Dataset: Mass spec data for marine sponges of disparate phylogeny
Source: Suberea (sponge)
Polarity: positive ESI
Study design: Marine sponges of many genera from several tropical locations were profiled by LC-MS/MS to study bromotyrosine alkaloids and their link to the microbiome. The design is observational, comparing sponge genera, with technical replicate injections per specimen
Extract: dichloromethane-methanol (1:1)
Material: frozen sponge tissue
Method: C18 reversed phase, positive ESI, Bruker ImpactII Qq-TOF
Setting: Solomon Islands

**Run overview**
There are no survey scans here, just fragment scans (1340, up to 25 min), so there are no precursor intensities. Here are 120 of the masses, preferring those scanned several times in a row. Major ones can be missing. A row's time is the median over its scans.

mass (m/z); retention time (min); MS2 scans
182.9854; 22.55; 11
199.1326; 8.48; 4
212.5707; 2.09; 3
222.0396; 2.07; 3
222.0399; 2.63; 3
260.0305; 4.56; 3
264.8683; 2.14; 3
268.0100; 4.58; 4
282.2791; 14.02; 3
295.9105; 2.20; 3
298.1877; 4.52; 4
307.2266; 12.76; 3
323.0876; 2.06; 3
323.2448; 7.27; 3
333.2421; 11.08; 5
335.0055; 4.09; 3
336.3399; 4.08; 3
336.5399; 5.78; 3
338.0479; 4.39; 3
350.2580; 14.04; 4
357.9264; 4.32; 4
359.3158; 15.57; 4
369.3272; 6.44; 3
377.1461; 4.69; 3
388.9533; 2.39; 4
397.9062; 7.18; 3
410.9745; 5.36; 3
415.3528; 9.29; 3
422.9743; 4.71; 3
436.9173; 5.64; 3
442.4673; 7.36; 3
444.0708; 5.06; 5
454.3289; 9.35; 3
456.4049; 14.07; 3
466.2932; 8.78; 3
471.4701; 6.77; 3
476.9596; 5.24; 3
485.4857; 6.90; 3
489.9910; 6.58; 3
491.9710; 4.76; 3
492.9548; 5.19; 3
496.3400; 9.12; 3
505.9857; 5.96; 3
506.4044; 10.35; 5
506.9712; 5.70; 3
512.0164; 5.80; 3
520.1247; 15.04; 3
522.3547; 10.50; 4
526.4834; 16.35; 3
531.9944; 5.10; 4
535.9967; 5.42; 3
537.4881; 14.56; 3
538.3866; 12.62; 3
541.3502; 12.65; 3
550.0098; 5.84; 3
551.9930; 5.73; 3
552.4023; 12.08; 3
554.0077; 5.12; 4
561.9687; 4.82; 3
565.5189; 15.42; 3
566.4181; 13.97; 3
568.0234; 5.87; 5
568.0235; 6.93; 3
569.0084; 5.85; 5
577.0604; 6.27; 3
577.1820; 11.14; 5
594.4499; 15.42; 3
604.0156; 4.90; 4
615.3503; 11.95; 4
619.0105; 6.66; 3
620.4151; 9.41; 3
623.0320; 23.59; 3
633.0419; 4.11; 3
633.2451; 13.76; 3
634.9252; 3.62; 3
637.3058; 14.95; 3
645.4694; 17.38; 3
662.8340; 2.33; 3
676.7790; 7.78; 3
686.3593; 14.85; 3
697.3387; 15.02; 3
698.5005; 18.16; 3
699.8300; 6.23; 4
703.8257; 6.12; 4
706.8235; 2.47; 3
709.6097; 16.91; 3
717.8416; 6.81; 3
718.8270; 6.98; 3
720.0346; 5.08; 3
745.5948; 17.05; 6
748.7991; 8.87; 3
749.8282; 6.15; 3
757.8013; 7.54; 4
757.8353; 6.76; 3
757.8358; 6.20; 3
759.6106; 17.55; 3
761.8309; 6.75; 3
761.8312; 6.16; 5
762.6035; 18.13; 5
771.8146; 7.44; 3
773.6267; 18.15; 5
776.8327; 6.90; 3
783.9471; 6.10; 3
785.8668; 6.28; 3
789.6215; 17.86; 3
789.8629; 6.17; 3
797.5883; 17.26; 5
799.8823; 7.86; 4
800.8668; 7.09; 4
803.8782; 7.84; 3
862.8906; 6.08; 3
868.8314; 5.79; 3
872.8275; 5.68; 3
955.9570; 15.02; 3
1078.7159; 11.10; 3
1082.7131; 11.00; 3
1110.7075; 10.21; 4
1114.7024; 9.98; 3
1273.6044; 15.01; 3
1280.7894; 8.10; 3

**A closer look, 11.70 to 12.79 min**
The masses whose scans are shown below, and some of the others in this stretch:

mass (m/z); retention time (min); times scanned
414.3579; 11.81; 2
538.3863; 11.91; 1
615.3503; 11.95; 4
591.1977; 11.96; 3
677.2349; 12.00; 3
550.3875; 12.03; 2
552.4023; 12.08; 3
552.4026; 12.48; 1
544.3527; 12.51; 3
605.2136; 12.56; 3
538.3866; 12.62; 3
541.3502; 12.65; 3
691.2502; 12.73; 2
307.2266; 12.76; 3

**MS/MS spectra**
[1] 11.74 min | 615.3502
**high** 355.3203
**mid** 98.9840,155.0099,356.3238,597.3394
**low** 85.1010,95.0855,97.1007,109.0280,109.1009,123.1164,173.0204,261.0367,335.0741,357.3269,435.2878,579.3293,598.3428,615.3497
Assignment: Likely formula C28H55O12P ([M+H]+, ion C28H56O12P+). Estimated probability 0.97. Likely class: Glycerophospholipids.
Peaks: 95.0855: C7H11+; 98.9840: H4O4P+; 155.0099: C3H8O5P+; 173.0204: C3H10O6P+; 355.3203: C22H43O3+; 579.3293: C28H52O10P+; 597.3394: C28H54O11P+; 615.3497: precursor

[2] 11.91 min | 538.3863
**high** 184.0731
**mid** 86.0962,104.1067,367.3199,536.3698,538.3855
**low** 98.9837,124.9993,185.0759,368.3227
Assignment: Level 3: LPC 19:0 | C27H56NO7P | [M+H]+.
Peaks: 86.0962: C5H12N+; 98.9837: H4O4P+; 104.1067: C5H14NO+; 124.9993: C2H6O4P+; 184.0731: C5H15NO4P+; 367.3199: C23H43O3+; 538.3855: precursor

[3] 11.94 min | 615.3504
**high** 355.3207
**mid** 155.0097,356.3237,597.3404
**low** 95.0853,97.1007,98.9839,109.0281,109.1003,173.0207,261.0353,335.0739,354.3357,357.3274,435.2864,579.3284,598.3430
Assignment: A weak lead: LPI 19:0, C28H55O12P, [M+H]+. Estimated probability 0.62.
Peaks: 95.0853: C7H11+; 98.9839: H4O4P+; 155.0097: C3H8O5P+; 355.3207: C22H43O3+; 579.3284: C28H52O10P+; 597.3404: C28H54O11P+

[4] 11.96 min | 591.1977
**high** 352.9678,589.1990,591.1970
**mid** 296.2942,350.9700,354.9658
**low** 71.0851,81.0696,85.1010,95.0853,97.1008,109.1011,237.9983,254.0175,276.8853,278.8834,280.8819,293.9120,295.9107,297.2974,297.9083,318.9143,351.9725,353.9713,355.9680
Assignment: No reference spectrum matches. No confident formula. By mass alone: 109.1011 C8H13+, 95.0853 C7H11+, 85.1010 C6H13+, 81.0696 C6H9+.

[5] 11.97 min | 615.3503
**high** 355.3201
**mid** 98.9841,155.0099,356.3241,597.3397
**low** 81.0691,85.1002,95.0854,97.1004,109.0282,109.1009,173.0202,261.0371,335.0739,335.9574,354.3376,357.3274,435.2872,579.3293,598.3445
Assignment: A weak lead: LPI 19:0, C28H55O12P, [M+H]+. Estimated probability 0.62.
Peaks: 98.9841: H4O4P+; 109.1009: C8H13+; 155.0099: C3H8O5P+; 355.3201: C22H43O3+; 579.3293: C28H52O10P+; 597.3397: C28H54O11P+

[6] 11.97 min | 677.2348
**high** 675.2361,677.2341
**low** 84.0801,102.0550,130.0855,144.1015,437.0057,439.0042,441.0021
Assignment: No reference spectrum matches. No confident formula. By mass alone: 144.1015 C7H14NO2+, 102.0550 C4H8NO2+, 84.0801 C5H10N+.

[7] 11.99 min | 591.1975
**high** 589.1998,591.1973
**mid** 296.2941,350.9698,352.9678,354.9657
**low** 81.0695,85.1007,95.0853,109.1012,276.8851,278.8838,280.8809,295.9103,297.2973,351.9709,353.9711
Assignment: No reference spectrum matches. No confident formula. By mass alone: 109.1012 C8H13+, 95.0853 C7H11+.

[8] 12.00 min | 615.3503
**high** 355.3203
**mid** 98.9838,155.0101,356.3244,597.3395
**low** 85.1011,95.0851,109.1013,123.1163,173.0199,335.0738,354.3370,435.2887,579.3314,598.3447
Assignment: A weak lead: LPI 19:0, C28H55O12P, [M+H]+. Estimated probability 0.62.
Peaks: 95.0851: C7H11+; 98.9838: H4O4P+; 155.0101: C3H8O5P+; 355.3203: C22H43O3+; 597.3395: C28H54O11P+

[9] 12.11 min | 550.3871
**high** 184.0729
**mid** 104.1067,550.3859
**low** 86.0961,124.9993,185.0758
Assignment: Fragments are those of a lysophosphatidylcholine. Mass fits LPC 20:1, C28H56NO7P, as [M+H]+.
Peaks: 86.0961: C5H12N+; 104.1067: C5H14NO+; 124.9993: C2H6O4P+; 184.0729: C5H15NO4P+; 550.3859: precursor

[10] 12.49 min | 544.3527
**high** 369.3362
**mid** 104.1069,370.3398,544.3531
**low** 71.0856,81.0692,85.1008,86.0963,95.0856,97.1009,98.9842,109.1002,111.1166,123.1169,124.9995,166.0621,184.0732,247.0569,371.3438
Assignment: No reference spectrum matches. No confident formula. By mass alone: 104.1069 C5H14NO+, 95.0856 C7H11+. Commonly read as 104.1069 (choline), though other structures fit.

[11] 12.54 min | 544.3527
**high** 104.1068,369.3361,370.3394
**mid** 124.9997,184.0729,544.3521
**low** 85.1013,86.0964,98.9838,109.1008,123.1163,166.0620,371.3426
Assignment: Ion formula probably C27H56KNO5P+. Another ion of the same compound would help confirm this.

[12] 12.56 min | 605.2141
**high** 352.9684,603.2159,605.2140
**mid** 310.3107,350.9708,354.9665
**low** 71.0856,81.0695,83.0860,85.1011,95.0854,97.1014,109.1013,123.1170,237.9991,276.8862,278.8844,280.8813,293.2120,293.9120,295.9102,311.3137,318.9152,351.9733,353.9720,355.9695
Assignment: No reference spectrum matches. No confident formula. By mass alone: 109.1013 C8H13+, 95.0854 C7H11+, 85.1011 C6H13+, 83.0860 C6H11+, 81.0695 C6H9+.

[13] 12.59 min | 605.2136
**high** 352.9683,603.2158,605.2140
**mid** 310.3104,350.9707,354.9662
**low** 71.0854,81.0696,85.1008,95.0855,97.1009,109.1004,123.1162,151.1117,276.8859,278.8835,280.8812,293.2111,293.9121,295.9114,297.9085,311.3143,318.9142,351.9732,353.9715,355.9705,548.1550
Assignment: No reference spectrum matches. No confident formula. By mass alone: 109.1004 C8H13+, 95.0855 C7H11+, 81.0696 C6H9+.

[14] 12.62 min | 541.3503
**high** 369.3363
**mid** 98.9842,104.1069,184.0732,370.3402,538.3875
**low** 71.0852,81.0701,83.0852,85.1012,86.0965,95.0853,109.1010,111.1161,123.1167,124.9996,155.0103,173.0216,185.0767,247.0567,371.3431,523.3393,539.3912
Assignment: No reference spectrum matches. No confident formula. By mass alone: 104.1069 C5H14NO+, 95.0853 C7H11+, 86.0965 C5H12N+. Commonly read as 104.1069 (choline), though other structures fit.

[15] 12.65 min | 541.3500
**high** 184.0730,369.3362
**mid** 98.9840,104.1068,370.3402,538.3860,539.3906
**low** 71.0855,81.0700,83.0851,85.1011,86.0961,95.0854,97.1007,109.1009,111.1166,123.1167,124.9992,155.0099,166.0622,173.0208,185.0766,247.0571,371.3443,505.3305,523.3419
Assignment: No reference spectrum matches. No confident formula. By mass alone: 104.1068 C5H14NO+, 95.0854 C7H11+, 86.0961 C5H12N+. Commonly read as 104.1068 (choline), though other structures fit.

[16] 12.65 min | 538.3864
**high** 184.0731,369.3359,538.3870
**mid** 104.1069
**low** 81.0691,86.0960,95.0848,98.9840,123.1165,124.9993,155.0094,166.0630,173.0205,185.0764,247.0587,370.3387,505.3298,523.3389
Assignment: Fragments are those of a lysophosphatidylcholine. Mass fits LPC 19:0, C27H56NO7P, as [M+H]+.
Peaks: 86.0960: C5H12N+; 95.0848: C7H11+; 98.9840: H4O4P+; 104.1069: C5H14NO+; 124.9993: C2H6O4P+; 184.0731: C5H15NO4P+; 369.3359: C23H45O3+; 538.3870: precursor

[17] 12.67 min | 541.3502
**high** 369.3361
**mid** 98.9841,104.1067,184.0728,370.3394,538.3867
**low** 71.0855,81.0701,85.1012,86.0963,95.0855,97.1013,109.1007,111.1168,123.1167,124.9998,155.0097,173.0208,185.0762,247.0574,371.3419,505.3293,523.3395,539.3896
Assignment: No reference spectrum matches. No confident formula. By mass alone: 104.1067 C5H14NO+, 86.0963 C5H12N+. Commonly read as 104.1067 (choline), though other structures fit.

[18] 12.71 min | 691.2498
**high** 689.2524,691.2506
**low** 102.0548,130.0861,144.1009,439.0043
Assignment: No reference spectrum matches. No confident formula. By mass alone: 130.0861 C6H12NO2+, 102.0548 C4H8NO2+.

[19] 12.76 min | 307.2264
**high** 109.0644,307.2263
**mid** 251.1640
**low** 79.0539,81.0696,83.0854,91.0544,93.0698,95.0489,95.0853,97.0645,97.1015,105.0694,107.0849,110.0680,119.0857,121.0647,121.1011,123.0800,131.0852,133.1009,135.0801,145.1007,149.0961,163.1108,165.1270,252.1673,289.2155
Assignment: Composition C19H31O3+; not identified further. Estimated probability 1.00.
Peaks: 81.0696: C6H9+; 93.0698: C7H9+; 95.0489: C6H7O+; 95.0853: C7H11+; 105.0694: C8H9+; 107.0849: C8H11+; 109.0644: C7H9O+; 121.0647: C8H9O+; 123.0800: C8H11O+; 135.0801: C9H11O+; 165.1270: C11H17O+; 251.1640: C15H23O3+; 289.2155: C19H29O2+; 307.2263: precursor

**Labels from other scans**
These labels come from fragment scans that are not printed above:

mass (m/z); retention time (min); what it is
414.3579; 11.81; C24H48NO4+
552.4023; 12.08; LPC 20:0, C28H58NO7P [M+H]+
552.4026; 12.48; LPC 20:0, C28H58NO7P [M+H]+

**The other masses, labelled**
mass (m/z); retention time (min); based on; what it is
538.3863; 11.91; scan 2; LPC 19:0, C27H56NO7P [M+H]+
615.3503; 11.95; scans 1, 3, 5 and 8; tentatively LPI 19:0, C28H55O12P [M+H]+
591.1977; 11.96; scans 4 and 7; unlabelled
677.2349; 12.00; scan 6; unlabelled
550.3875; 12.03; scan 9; LPC 20:1, C28H56NO7P [M+H]+
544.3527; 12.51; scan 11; tentatively C27H56KNO5P+
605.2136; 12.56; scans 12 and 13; unlabelled
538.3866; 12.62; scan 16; LPC 19:0, C27H56NO7P [M+H]+
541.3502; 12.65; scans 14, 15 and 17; unlabelled
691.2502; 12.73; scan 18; unlabelled
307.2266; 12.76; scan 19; C19H31O3+